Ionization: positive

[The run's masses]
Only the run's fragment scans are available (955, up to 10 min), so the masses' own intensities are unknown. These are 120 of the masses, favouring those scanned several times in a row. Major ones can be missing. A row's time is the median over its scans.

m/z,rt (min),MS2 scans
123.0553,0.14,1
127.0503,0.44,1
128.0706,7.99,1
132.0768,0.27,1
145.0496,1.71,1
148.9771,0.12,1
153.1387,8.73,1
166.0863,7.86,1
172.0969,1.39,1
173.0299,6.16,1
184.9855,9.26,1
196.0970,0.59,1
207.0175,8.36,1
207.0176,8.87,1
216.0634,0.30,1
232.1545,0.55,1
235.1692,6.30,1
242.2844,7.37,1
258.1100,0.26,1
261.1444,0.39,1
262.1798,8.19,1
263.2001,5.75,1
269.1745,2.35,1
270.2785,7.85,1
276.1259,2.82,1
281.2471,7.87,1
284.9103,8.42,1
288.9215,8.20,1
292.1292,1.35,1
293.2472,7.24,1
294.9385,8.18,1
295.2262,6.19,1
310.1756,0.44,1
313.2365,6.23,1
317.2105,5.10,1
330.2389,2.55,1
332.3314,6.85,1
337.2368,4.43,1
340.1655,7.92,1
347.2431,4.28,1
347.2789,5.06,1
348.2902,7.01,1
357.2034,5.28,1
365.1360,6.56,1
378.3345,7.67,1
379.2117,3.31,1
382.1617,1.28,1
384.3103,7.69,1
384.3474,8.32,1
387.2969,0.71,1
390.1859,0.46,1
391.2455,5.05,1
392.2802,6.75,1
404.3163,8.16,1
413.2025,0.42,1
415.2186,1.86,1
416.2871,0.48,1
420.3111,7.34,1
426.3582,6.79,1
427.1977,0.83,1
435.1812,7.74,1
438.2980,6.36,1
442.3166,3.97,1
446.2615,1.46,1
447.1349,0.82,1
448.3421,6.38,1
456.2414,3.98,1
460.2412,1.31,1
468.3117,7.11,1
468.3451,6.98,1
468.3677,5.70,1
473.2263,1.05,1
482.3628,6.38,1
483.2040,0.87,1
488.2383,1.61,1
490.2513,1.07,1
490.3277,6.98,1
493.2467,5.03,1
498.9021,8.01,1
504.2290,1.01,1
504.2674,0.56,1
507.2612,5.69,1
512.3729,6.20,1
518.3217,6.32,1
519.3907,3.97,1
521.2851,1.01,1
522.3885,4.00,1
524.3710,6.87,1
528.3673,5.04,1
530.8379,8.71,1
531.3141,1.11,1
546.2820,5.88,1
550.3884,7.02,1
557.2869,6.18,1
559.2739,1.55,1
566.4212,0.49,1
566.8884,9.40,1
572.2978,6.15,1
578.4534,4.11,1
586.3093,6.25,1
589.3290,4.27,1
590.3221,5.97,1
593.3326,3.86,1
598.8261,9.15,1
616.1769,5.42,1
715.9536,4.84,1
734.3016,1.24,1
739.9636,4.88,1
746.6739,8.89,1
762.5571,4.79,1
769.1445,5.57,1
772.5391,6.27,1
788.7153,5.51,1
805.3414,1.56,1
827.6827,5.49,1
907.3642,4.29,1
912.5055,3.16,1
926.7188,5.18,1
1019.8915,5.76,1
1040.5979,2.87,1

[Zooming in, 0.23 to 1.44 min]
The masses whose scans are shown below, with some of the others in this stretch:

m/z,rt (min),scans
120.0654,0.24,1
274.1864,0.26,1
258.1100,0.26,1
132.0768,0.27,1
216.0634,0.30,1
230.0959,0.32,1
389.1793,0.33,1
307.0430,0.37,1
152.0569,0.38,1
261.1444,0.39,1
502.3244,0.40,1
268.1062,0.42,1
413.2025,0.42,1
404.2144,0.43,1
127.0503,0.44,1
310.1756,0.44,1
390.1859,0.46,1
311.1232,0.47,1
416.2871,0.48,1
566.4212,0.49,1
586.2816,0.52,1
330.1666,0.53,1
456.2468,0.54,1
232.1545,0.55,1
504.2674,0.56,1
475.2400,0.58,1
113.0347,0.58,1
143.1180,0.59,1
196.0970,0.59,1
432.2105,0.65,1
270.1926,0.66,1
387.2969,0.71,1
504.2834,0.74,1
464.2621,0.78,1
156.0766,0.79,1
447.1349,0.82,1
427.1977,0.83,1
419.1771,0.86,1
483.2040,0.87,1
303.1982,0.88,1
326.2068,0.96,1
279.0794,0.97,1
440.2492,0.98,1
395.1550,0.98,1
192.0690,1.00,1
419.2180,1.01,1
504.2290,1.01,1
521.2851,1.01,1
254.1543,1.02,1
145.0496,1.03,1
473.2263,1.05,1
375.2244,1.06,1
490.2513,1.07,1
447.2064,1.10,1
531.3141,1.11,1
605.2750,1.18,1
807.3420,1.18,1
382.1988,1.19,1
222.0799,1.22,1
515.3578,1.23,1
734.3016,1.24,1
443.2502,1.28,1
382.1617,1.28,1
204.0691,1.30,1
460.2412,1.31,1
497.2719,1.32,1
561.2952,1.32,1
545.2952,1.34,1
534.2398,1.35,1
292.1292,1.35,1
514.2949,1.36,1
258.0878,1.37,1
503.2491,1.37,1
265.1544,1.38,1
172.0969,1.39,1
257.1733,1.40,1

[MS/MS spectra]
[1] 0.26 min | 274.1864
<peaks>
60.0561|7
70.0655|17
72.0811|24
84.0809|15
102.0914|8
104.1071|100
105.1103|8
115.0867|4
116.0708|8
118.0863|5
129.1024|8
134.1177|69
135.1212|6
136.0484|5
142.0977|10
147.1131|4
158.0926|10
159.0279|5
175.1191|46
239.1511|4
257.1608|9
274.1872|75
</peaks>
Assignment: Likely formula C11H23N5O3 ([M+H]+, ion C11H24N5O3+).
Fragment ions:
  70.0655 C4H8N+
  72.0811 C4H10N+
  84.0809 C5H10N+ (loss of C6H14N4O3)
  102.0914 C5H12NO+ (loss of C6H12N4O2)
  104.1071 C5H14NO+ (loss of C6H10N4O2)
  115.0867 C5H11N2O+ (loss of C6H13N3O2)
  116.0708 C5H10NO2+ (loss of C6H14N4O)
  118.0863 C5H12NO2+ (loss of C6H12N4O)
  129.1024 C6H13N2O+ (loss of C5H11N3O2)
  134.1177 C6H16NO2+ (loss of C5H8N4O)
  142.0977 C6H12N3O+ (loss of C5H12N2O2)
  147.1131 C6H15N2O2+ (loss of C5H9N3O)
  158.0926 C6H12N3O2+ (loss of C5H12N2O)
  175.1191 C6H15N4O2+ (loss of C5H9NO)
  239.1511 C11H19N4O2+ (loss of H2O + NH3)
  257.1608 C11H21N4O3+ (loss of NH3)
  274.1872 C11H24N5O3+ (precursor)

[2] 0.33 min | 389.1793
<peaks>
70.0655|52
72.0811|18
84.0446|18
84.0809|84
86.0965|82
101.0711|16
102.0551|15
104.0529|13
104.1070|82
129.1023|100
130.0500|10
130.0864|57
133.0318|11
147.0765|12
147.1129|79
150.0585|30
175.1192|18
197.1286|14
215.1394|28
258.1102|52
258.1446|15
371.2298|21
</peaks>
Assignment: By mass alone: 147.1129 C6H15N2O2+, 147.0765 C5H11N2O3+, 130.0864 C6H12NO2+, 130.0500 C5H8NO3+, 129.1023 C6H13N2O+, 104.1070 C5H14NO+, 102.0551 C4H8NO2+, 101.0711 C4H9N2O+, 86.0965 C5H12N+, 84.0809 C5H10N+, 84.0446 C4H6NO+, 72.0811 C4H10N+, 70.0655 C4H8N+.

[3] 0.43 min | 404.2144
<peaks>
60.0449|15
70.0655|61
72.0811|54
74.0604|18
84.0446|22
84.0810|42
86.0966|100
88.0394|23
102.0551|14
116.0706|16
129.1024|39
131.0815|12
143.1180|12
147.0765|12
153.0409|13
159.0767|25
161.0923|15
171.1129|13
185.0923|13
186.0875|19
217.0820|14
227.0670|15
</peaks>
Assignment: By mass alone: 171.1129 C8H15N2O2+, 161.0923 C6H13N2O3+, 159.0767 C6H11N2O3+, 147.0765 C5H11N2O3+, 143.1180 C7H15N2O+, 131.0815 C5H11N2O2+, 129.1024 C6H13N2O+, 116.0706 C5H10NO2+, 102.0551 C4H8NO2+, 88.0394 C3H6NO2+, 86.0966 C5H12N+, 84.0810 C5H10N+, 84.0446 C4H6NO+, 74.0604 C3H8NO+, 72.0811 C4H10N+, 70.0655 C4H8N+, 60.0449 C2H6NO+. Candidate ion formulas, none certain: C16H30N5O7+ 0.18.

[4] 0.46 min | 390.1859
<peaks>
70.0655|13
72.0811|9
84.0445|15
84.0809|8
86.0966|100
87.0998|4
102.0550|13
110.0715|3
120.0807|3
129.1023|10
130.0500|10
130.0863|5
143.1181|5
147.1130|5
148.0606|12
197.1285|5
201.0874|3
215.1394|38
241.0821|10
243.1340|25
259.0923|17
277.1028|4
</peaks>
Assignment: Tentatively Leu-Glu-Glu, CC(C)CC(N)C(=O)NC(CCC(=O)O)C(=O)NC(CCC(=O)O)C(=O)O or a related isomer (C16H27N3O8, [M+H]+).
Structure candidates for C16H27N3O8 [M+H]+, most likely first:
  Leu-Glu-Glu, CC(C)CC(N)C(=O)NC(CCC(=O)O)C(=O)NC(CCC(=O)O)C(=O)O: 0.40
  Ile-Glu-Glu, CCC(C)C(N)C(=O)NC(CCC(=O)O)C(=O)NC(CCC(=O)O)C(=O)O: 0.06
  not listed: 0.54
Fragment ions:
  70.0655 C4H8N+
  72.0811 C4H10N+
  84.0445 C4H6NO+
  84.0809 C5H10N+
  86.0966 C5H12N+
  102.0550 C4H8NO2+
  129.1023 C6H13N2O+
  130.0500 C5H8NO3+
  130.0863 C6H12NO2+
  143.1181 C7H15N2O+
  147.1130 C6H15N2O2+
  148.0606 C5H10NO4+
  197.1285 C10H17N2O2+ (loss of C6H11NO6)
  215.1394 C10H19N2O3+ (loss of C6H9NO5)
  241.0821 C10H13N2O5+ (loss of C6H15NO3)
  243.1340 C11H19N2O4+ (loss of C5H9NO4)
  259.0923 C10H15N2O6+ (loss of C6H13NO2)
  277.1028 C10H17N2O7+ (loss of C6H11NO)

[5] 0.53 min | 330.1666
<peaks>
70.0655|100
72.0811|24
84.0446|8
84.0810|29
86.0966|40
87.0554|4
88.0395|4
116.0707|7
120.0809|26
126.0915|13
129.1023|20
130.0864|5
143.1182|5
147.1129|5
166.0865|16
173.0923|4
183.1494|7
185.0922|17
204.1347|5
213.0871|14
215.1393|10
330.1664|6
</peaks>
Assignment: Best ion formula, uncertain: C14H24N3O6+. Another ion of the same compound would help confirm this.
Fragment ions:
  70.0655 C4H8N+
  72.0811 C4H10N+
  84.0446 C4H6NO+
  84.0810 C5H10N+
  86.0966 C5H12N+
  88.0395 C3H6NO2+
  116.0707 C5H10NO2+
  120.0809 C8H10N+
  126.0915 C7H12NO+
  129.1023 C6H13N2O+
  130.0864 C6H12NO2+
  143.1182 C7H15N2O+ (loss of C7H9NO5)
  147.1129 C6H15N2O2+ (loss of C8H9NO4)
  166.0865 C9H12NO2+ (loss of C5H12N2O4)
  173.0923 C7H13N2O3+ (loss of C7H11NO3)
  183.1494 C10H19N2O+ (loss of C4H5NO5)
  185.0922 C8H13N2O3+ (loss of C6H11NO3)
  204.1347 C8H18N3O3+ (loss of C6H6O3)
  213.0871 C9H13N2O4+ (loss of C5H11NO2)
  215.1393 C10H19N2O3+ (loss of C4H5NO3)
  330.1664 C14H24N3O6+ (precursor)

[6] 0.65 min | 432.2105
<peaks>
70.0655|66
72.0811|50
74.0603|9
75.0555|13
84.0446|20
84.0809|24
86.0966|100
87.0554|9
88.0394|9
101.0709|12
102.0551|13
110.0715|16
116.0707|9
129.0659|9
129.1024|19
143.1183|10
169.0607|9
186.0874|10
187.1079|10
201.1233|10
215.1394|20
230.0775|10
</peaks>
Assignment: Likely formula C17H29N5O8 ([M+H]+, ion C17H30N5O8+).
Fragment ions:
  70.0655 C4H8N+
  72.0811 C4H10N+
  74.0603 C3H8NO+
  75.0555 C2H7N2O+
  84.0446 C4H6NO+
  84.0809 C5H10N+
  86.0966 C5H12N+
  87.0554 C3H7N2O+
  88.0394 C3H6NO2+
  101.0709 C4H9N2O+
  102.0551 C4H8NO2+
  110.0715 C5H8N3+
  116.0707 C5H10NO2+
  129.0659 C5H9N2O2+
  129.1024 C6H13N2O+
  143.1183 C7H15N2O+
  169.0607 C7H9N2O3+
  186.0874 C7H12N3O3+
  187.1079 C8H15N2O3+
  201.1233 C9H17N2O3+
  215.1394 C10H19N2O3+
  230.0775 C8H12N3O5+

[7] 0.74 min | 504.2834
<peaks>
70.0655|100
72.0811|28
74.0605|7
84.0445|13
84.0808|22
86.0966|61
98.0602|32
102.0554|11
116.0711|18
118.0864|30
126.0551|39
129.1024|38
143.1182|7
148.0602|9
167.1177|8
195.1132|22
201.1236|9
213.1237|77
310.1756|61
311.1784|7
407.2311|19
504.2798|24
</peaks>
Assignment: Likely O=C(O)C1CCCN1C(=O)C1CCCN1C(=O)C1CCCN1C(=O)C1CCCN1C(=O)C1CCCN1 or a close isomer (C25H37N5O6, [M+H]+).
Fragment ions:
  70.0655 C4H8N+
  72.0811 C4H10N+
  74.0605 C3H8NO+
  84.0445 C4H6NO+
  84.0808 C5H10N+
  86.0966 C5H12N+
  98.0602 C5H8NO+
  102.0554 C4H8NO2+
  116.0711 C5H10NO2+
  118.0864 C5H12NO2+
  126.0551 C6H8NO2+
  129.1024 C6H13N2O+
  143.1182 C7H15N2O+
  148.0602 C5H10NO4+
  167.1177 C9H15N2O+
  195.1132 C10H15N2O2+
  201.1236 C9H17N2O3+
  213.1237 C10H17N2O3+
  310.1756 C15H24N3O4+ (loss of C10H14N2O2)
  504.2798 C25H38N5O6+ (precursor)

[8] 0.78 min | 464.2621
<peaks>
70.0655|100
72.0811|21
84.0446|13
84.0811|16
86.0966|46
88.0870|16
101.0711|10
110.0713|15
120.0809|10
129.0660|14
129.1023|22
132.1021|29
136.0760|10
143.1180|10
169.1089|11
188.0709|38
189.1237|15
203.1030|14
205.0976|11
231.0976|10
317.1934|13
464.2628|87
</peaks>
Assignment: Best ion formula, uncertain: C21H34N7O5+.
Fragment ions:
  70.0655 C4H8N+
  72.0811 C4H10N+
  84.0446 C4H6NO+
  84.0811 C5H10N+
  86.0966 C5H12N+
  88.0870 C3H10N3+
  101.0711 C4H9N2O+
  110.0713 C5H8N3+
  120.0809 C8H10N+
  129.0660 C5H9N2O2+
  129.1023 C6H13N2O+
  132.1021 C6H14NO2+
  136.0760 C8H10NO+
  143.1180 C7H15N2O+
  169.1089 C7H13N4O+
  188.0709 C11H10NO2+
  189.1237 C8H17N2O3+
  203.1030 C8H15N2O4+
  205.0976 C11H13N2O2+
  231.0976 C9H15N2O5+
  317.1934 C12H25N6O4+ (loss of C9H9NO)
  464.2628 C21H34N7O5+ (precursor)

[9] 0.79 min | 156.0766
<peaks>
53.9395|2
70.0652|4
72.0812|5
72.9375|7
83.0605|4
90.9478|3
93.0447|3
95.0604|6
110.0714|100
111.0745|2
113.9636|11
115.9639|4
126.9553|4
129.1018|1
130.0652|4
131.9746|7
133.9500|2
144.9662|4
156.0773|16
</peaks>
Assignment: [M+H]+ of C6H9N3O2, probably histidine, NC(Cc1c[nH]cn1)C(=O)O.
Structure candidates for C6H9N3O2 [M+H]+, most likely first:
  histidine, NC(Cc1c[nH]cn1)C(=O)O: 0.89
  not listed: 0.11
Fragment ions:
  72.0812 C4H10N+ (loss of C2N2O2)
  95.0604 C5H7N2+ (loss of CH3NO2)
  110.0714 C5H8N3+ histidine immonium
  156.0773 C6H10N3O2+ (precursor)

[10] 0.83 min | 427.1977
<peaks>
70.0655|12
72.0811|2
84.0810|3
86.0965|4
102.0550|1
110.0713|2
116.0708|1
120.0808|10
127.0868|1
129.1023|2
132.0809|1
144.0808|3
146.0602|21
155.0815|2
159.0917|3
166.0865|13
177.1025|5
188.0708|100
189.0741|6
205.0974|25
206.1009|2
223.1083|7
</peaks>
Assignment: Candidate ion formulas, none certain: C22H27N4O5+ 0.59. The first would be C22H26N4O5 as [M+H]+. Assuming C22H27N4O5+: assigned ions: 223.1083 C11H15N2O3+, 205.0974 C11H13N2O2+, 188.0708 C11H10NO2+, 177.1025 C10H13N2O+, 166.0865 C9H12NO2+, 146.0602 C9H8NO+, 120.0808 C8H10N+, 70.0655 C4H8N+.

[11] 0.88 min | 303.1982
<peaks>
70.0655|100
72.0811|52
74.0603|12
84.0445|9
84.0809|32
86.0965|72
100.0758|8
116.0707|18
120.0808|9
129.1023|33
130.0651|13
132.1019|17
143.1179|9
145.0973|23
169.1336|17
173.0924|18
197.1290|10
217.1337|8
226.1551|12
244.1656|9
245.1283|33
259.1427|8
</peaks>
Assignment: By mass alone: 100.0758 C5H10NO+, 86.0965 C5H12N+, 84.0809 C5H10N+, 84.0445 C4H6NO+, 74.0603 C3H8NO+, 72.0811 C4H10N+, 70.0655 C4H8N+.

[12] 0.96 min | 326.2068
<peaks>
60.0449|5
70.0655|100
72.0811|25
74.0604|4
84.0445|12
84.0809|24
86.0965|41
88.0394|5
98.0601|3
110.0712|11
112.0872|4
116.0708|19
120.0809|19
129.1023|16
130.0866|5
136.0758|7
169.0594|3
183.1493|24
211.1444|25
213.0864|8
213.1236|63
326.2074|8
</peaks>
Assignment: Tentatively Ile-Pro-Pro, CCC(C)C(N)C(=O)N1CCCC1C(=O)N1CCCC1C(=O)O or a related isomer (C16H27N3O4, [M+H]+). Class: Polypeptides.
Fragment ions:
  60.0449 C2H6NO+
  70.0655 C4H8N+
  72.0811 C4H10N+
  74.0604 C3H8NO+
  84.0445 C4H6NO+
  84.0809 C5H10N+
  86.0965 C5H12N+
  88.0394 C3H6NO2+
  110.0712 C5H8N3+
  112.0872 C5H10N3+
  116.0708 C5H10NO2+
  120.0809 C8H10N+
  129.1023 C6H13N2O+ (loss of C10H15NO3)
  130.0866 C6H12NO2+ (loss of C10H16N2O2)
  136.0758 C8H10NO+ (loss of C8H18N2O3)
  183.1493 C10H19N2O+ (loss of C6H9NO3)
  211.1444 C11H19N2O2+ (loss of C5H9NO2)
  213.0864 C9H13N2O4+ (loss of C7H15N)
  213.1236 C10H17N2O3+ (loss of C6H11NO)
  326.2074 C16H28N3O4+ (precursor)

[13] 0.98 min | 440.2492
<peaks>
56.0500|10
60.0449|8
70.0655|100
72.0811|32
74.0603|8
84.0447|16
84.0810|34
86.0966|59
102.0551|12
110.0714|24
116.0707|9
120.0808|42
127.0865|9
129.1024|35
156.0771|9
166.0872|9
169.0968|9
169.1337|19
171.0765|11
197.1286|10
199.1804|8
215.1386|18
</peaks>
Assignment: Best ion formula, uncertain: C20H34N5O6+. The call may need more than this one scan.
Fragment ions:
  56.0500 C3H6N+
  60.0449 C2H6NO+
  70.0655 C4H8N+
  72.0811 C4H10N+
  74.0603 C3H8NO+
  84.0447 C4H6NO+
  84.0810 C5H10N+
  86.0966 C5H12N+
  102.0551 C4H8NO2+
  110.0714 C5H8N3+
  116.0707 C5H10NO2+
  120.0808 C8H10N+
  127.0865 C6H11N2O+
  129.1024 C6H13N2O+
  156.0771 C6H10N3O2+
  166.0872 C9H12NO2+
  169.0968 C8H13N2O2+
  169.1337 C9H17N2O+
  171.0765 C7H11N2O3+
  197.1286 C10H17N2O2+
  199.1804 C11H23N2O+
  215.1386 C10H19N2O3+

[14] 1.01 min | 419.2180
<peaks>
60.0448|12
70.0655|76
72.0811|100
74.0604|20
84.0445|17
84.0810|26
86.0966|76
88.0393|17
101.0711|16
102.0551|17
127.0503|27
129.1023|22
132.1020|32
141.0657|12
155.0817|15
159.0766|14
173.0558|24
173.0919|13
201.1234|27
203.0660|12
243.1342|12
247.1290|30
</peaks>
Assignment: Candidate ion formulas, none certain: C22H31N2O6+ 0.62. The first would be C22H30N2O6 as [M+H]+. Assuming C22H31N2O6+: fragment formulas: 247.1290 C10H19N2O5+, 243.1342 C11H19N2O4+, 203.0660 C7H11N2O5+, 201.1234 C9H17N2O3+, 173.0919 C7H13N2O3+, 173.0558 C6H9N2O4+, 159.0766 C6H11N2O3+, 155.0817 C7H11N2O2+, 141.0657 C6H9N2O2+, 132.1020 C6H14NO2+, 129.1023 C6H13N2O+, 127.0503 C5H7N2O2+, 102.0551 C4H8NO2+, 101.0711 C4H9N2O+, 88.0393 C3H6NO2+, 86.0966 C5H12N+, 84.0810 C5H10N+, 84.0445 C4H6NO+, 74.0604 C3H8NO+, 72.0811 C4H10N+, 70.0655 C4H8N+, 60.0448 C2H6NO+.

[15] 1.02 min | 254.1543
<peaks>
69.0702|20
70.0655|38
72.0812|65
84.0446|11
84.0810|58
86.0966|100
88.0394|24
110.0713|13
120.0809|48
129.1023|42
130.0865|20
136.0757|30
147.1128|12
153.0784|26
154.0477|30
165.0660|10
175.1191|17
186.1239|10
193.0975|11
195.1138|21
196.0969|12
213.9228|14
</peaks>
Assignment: Candidate ion formulas, none certain: C17H20NO+ 0.62. Assuming C17H20NO+: assigned ions: 136.0757 C8H10NO+, 120.0809 C8H10N+, 86.0966 C5H12N+, 84.0810 C5H10N+, 84.0446 C4H6NO+, 72.0812 C4H10N+, 70.0655 C4H8N+, 69.0702 C5H9+.

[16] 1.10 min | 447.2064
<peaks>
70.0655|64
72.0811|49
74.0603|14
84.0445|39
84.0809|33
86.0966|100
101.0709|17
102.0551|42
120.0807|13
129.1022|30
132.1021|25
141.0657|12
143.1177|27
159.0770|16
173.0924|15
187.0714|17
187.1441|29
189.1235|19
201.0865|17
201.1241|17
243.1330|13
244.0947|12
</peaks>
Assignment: Likely formula C18H30N4O9 ([M+H]+, ion C18H31N4O9+). A better scan would help confirm this.
Fragment ions:
  70.0655 C4H8N+
  72.0811 C4H10N+
  74.0603 C3H8NO+
  84.0445 C4H6NO+
  84.0809 C5H10N+
  86.0966 C5H12N+
  101.0709 C4H9N2O+
  102.0551 C4H8NO2+
  120.0807 C8H10N+
  129.1022 C6H13N2O+
  132.1021 C6H14NO2+
  141.0657 C6H9N2O2+
  143.1177 C7H15N2O+
  159.0770 C6H11N2O3+
  173.0924 C7H13N2O3+
  187.0714 C7H11N2O4+
  187.1441 C9H19N2O2+
  189.1235 C8H17N2O3+
  201.0865 C8H13N2O4+
  201.1241 C9H17N2O3+

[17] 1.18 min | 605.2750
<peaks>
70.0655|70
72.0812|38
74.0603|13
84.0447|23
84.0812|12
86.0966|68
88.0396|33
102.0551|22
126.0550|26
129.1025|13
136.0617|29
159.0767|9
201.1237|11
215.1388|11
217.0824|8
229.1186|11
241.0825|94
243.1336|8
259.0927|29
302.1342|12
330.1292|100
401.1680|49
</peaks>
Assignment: By mass alone: 159.0767 C6H11N2O3+, 136.0617 C5H6N5+, 129.1025 C6H13N2O+, 126.0550 C6H8NO2+, 102.0551 C4H8NO2+, 88.0396 C3H6NO2+, 86.0966 C5H12N+, 84.0812 C5H10N+, 84.0447 C4H6NO+, 74.0603 C3H8NO+, 72.0812 C4H10N+, 70.0655 C4H8N+.

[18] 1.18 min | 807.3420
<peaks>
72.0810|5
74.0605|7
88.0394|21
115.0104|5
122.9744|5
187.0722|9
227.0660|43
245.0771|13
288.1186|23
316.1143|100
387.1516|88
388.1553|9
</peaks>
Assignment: By mass alone: 88.0394 C3H6NO2+, 74.0605 C3H8NO+, 72.0810 C4H10N+.

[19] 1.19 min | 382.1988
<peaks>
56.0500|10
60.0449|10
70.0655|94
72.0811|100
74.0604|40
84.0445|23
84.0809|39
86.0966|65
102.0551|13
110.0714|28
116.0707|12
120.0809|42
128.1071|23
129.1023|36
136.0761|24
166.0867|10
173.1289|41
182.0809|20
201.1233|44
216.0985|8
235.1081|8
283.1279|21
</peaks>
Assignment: Tentatively Val-Thr-Tyr, CC(C)C(N)C(=O)NC(C(=O)NC(Cc1ccc(O)cc1)C(=O)O)C(C)O or a related isomer (C18H27N3O6, [M+H]+).
Structure candidates for C18H27N3O6 [M+H]+, most likely first:
  Val-Thr-Tyr, CC(C)C(N)C(=O)NC(C(=O)NC(Cc1ccc(O)cc1)C(=O)O)C(C)O: 0.10
  Thr-Val-Tyr, CC(C)C(NC(=O)C(N)C(C)O)C(=O)NC(Cc1ccc(O)cc1)C(=O)O: 0.05
  not listed: 0.85
Fragment ions:
  56.0500 C3H6N+
  60.0449 C2H6NO+
  70.0655 C4H8N+
  72.0811 C4H10N+
  74.0604 C3H8NO+
  84.0445 C4H6NO+
  84.0809 C5H10N+
  86.0966 C5H12N+
  102.0551 C4H8NO2+
  110.0714 C5H8N3+
  116.0707 C5H10NO2+
  120.0809 C8H10N+
  128.1071 C7H14NO+
  129.1023 C6H13N2O+
  136.0761 C8H10NO+
  166.0867 C9H12NO2+
  173.1289 C8H17N2O2+
  182.0809 C9H12NO3+
  201.1233 C9H17N2O3+ (loss of C9H11NO3)
  216.0985 C8H14N3O4+ (loss of C10H14O2)
  235.1081 C12H15N2O3+ (loss of C6H13NO3)
  283.1279 C13H19N2O5+ (loss of C5H9NO)

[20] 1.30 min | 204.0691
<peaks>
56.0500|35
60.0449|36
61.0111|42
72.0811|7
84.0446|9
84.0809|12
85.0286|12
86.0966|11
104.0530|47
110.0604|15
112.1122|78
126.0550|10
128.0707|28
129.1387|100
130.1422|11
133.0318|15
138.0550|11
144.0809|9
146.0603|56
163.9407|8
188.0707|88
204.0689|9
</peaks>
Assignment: Composition C8H14NO3S+; not identified further. Another ion of the same compound would help confirm this.
Fragment ions:
  56.0500 C3H6N+ (loss of C5H8O3S)
  60.0449 C2H6NO+ (loss of C6H8O2S)
  61.0111 C2H5S+ (loss of C6H9NO3)
  72.0811 C4H10N+ (loss of C4H4O3S)
  84.0446 C4H6NO+ (loss of C4H8O2S)
  84.0809 C5H10N+ (loss of C3H4O3S)
  85.0286 C4H5O2+ (loss of C4H9NOS)
  86.0966 C5H12N+ (loss of C3H2O3S)
  104.0530 C4H10NS+ (loss of C4H4O3)
  110.0604 C6H8NO+ (loss of C2H6O2S)
  112.1122 C7H14N+ (loss of CO3S)
  126.0550 C6H8NO2+ (loss of C2H6OS)
  128.0707 C6H10NO2+ (loss of C2H4OS)
  133.0318 C5H9O2S+ (loss of C3H5NO)
  138.0550 C7H8NO2+
  204.0689 C8H14NO3S+ (precursor)

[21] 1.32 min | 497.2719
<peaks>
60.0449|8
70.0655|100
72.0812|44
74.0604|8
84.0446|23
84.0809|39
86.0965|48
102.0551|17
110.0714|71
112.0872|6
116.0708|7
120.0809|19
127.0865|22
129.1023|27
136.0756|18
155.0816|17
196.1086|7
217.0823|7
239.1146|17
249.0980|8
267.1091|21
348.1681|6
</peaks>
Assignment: Best ion formula, uncertain: C22H37N6O7+. Another ion of the same compound would help confirm this.
Fragment ions:
  60.0449 C2H6NO+
  70.0655 C4H8N+
  72.0812 C4H10N+
  74.0604 C3H8NO+
  84.0446 C4H6NO+
  84.0809 C5H10N+
  86.0965 C5H12N+
  102.0551 C4H8NO2+
  110.0714 C5H8N3+
  112.0872 C5H10N3+
  116.0708 C5H10NO2+
  120.0809 C8H10N+
  127.0865 C6H11N2O+
  129.1023 C6H13N2O+
  136.0756 C8H10NO+
  155.0816 C7H11N2O2+
  196.1086 C9H14N3O2+
  217.0823 C8H13N2O5+
  239.1146 C10H15N4O3+
  267.1091 C11H15N4O4+

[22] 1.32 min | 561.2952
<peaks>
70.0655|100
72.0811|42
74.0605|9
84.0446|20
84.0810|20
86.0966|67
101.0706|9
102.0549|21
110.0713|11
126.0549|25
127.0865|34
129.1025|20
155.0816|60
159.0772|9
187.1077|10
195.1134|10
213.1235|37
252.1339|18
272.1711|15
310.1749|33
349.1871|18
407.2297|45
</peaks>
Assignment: By mass alone: 155.0816 C7H11N2O2+, 129.1025 C6H13N2O+, 127.0865 C6H11N2O+, 126.0549 C6H8NO2+, 110.0713 C5H8N3+, 102.0549 C4H8NO2+, 101.0706 C4H9N2O+, 86.0966 C5H12N+, 84.0810 C5H10N+, 84.0446 C4H6NO+, 74.0605 C3H8NO+, 72.0811 C4H10N+, 70.0655 C4H8N+.

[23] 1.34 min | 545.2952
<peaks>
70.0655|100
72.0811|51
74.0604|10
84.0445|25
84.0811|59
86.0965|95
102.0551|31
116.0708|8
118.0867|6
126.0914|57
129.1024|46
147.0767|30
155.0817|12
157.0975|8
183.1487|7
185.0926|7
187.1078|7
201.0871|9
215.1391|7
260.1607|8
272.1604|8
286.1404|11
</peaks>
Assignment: By mass alone: 157.0975 C7H13N2O2+, 155.0817 C7H11N2O2+, 147.0767 C5H11N2O3+, 129.1024 C6H13N2O+, 126.0914 C7H12NO+, 118.0867 C5H12NO2+, 116.0708 C5H10NO2+, 102.0551 C4H8NO2+, 86.0965 C5H12N+, 84.0811 C5H10N+, 84.0445 C4H6NO+, 74.0604 C3H8NO+, 72.0811 C4H10N+, 70.0655 C4H8N+.

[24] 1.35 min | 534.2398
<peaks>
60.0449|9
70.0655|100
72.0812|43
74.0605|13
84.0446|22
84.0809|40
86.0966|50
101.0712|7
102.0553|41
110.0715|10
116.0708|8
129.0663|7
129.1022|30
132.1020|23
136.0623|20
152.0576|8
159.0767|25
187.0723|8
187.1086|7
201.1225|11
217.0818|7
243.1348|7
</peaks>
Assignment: By mass alone: 159.0767 C6H11N2O3+, 132.1020 C6H14NO2+, 129.1022 C6H13N2O+, 129.0663 C5H9N2O2+, 116.0708 C5H10NO2+, 110.0715 C5H8N3+, 102.0553 C4H8NO2+, 101.0712 C4H9N2O+, 86.0966 C5H12N+, 84.0809 C5H10N+, 84.0446 C4H6NO+, 74.0605 C3H8NO+, 72.0812 C4H10N+, 70.0655 C4H8N+, 60.0449 C2H6NO+.

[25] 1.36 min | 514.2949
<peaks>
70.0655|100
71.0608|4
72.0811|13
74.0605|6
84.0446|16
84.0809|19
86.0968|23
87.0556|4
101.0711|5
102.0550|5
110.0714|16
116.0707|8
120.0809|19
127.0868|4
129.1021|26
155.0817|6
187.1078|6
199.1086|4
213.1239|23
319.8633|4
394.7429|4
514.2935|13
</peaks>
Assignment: By mass alone: 155.0817 C7H11N2O2+, 120.0809 C8H10N+, 116.0707 C5H10NO2+, 110.0714 C5H8N3+, 102.0550 C4H8NO2+, 86.0968 C5H12N+, 84.0809 C5H10N+, 84.0446 C4H6NO+, 74.0605 C3H8NO+, 72.0811 C4H10N+, 70.0655 C4H8N+. Candidate ion formulas, none certain: C25H44N3O6S+ 0.37.

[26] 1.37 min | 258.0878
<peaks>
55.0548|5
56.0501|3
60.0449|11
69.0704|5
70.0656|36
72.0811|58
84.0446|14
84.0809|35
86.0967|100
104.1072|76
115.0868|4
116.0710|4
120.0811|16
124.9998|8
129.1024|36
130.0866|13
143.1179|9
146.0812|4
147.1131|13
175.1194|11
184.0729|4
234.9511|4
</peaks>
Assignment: By mass alone: 130.0866 C6H12NO2+, 120.0811 C8H10N+, 104.1072 C5H14NO+, 86.0967 C5H12N+, 84.0809 C5H10N+, 84.0446 C4H6NO+, 72.0811 C4H10N+, 70.0656 C4H8N+, 60.0449 C2H6NO+.

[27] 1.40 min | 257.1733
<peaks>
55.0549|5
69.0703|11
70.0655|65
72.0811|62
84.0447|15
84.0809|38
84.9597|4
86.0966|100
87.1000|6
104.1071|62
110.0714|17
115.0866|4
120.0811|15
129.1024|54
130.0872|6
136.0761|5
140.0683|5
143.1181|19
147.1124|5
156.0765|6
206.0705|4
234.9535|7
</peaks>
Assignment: By mass alone: 156.0765 C6H10N3O2+, 120.0811 C8H10N+, 110.0714 C5H8N3+, 104.1071 C5H14NO+, 86.0966 C5H12N+, 84.0809 C5H10N+, 72.0811 C4H10N+, 70.0655 C4H8N+, 69.0703 C5H9+, 55.0549 C4H7+.

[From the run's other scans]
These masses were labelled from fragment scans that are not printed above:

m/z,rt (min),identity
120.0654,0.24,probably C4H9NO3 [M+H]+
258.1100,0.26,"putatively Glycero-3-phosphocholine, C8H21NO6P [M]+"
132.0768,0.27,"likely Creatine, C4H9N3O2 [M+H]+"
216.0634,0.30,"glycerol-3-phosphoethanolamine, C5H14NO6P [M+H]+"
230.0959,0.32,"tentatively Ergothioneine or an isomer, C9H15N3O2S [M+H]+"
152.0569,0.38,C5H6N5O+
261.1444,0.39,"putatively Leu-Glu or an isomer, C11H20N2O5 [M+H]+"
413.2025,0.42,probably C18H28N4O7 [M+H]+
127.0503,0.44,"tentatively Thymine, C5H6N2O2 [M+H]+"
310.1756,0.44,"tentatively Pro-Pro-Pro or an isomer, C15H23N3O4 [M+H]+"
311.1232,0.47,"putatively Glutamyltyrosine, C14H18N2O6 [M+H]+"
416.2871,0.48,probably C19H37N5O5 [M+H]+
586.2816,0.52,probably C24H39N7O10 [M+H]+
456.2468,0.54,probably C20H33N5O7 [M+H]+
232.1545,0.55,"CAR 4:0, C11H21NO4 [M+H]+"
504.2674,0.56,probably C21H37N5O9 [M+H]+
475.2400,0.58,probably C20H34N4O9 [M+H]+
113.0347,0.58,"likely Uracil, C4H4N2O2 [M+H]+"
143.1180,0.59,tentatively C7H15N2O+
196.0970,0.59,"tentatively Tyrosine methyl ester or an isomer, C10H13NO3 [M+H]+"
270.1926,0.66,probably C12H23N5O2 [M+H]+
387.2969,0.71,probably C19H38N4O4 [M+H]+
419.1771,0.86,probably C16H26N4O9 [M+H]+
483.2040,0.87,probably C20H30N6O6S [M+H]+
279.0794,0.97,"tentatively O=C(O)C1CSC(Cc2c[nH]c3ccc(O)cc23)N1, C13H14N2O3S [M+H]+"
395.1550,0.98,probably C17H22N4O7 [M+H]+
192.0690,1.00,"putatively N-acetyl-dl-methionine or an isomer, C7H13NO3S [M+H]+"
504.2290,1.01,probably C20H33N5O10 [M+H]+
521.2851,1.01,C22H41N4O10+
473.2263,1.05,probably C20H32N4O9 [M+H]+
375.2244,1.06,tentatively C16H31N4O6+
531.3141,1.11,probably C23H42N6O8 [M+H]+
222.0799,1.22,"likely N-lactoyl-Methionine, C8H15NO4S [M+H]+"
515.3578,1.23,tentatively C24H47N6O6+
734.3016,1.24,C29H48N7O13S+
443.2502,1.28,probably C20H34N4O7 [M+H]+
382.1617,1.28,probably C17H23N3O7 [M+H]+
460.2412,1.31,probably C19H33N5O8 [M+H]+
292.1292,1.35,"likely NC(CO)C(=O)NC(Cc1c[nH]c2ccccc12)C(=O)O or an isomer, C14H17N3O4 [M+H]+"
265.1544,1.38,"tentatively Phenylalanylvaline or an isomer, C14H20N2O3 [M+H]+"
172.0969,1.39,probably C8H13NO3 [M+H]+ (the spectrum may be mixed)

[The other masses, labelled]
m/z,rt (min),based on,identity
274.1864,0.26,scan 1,probably C11H23N5O3 [M+H]+
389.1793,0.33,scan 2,unknown
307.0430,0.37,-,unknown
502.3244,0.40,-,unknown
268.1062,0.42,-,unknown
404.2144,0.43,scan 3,unknown
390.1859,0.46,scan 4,"tentatively Leu-Glu-Glu or an isomer, C16H27N3O8 [M+H]+"
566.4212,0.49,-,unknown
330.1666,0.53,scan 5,tentatively C14H24N3O6+
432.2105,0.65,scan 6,probably C17H29N5O8 [M+H]+
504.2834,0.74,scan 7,"likely O=C(O)C1CCCN1C(=O)C1CCCN1C(=O)C1CCCN1C(=O)C1CCCN1C(=O)C1CCCN1 or an isomer, C25H37N5O6 [M+H]+"
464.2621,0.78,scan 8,tentatively C21H34N7O5+
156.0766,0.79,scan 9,"likely histidine, C6H9N3O2 [M+H]+"
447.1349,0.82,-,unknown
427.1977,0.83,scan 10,unknown
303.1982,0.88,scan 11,unknown
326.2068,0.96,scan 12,"tentatively Ile-Pro-Pro or an isomer, C16H27N3O4 [M+H]+"
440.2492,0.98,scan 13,tentatively C20H34N5O6+
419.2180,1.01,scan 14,unknown
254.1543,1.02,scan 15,unknown
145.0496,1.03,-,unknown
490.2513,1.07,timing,probably [M+NH4]+ of the molecule that gives 473.2263 (C20H32N4O9)
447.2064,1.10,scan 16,probably C18H30N4O9 [M+H]+
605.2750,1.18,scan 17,unknown
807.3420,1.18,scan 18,unknown
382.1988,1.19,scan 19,"tentatively Val-Thr-Tyr or an isomer, C18H27N3O6 [M+H]+"
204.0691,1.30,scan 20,probably C8H14NO3S+
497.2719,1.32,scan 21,tentatively C22H37N6O7+
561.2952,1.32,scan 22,unknown
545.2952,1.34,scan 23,unknown
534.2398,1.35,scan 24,unknown
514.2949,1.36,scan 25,unknown
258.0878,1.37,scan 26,unknown
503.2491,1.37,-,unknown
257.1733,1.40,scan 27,unknown

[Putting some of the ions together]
- At 1.05 min, 2 masses probably come from one molecule, C20H32N4O9: 473.2263 [M+H]+ and 490.2513 [M+NH4]+.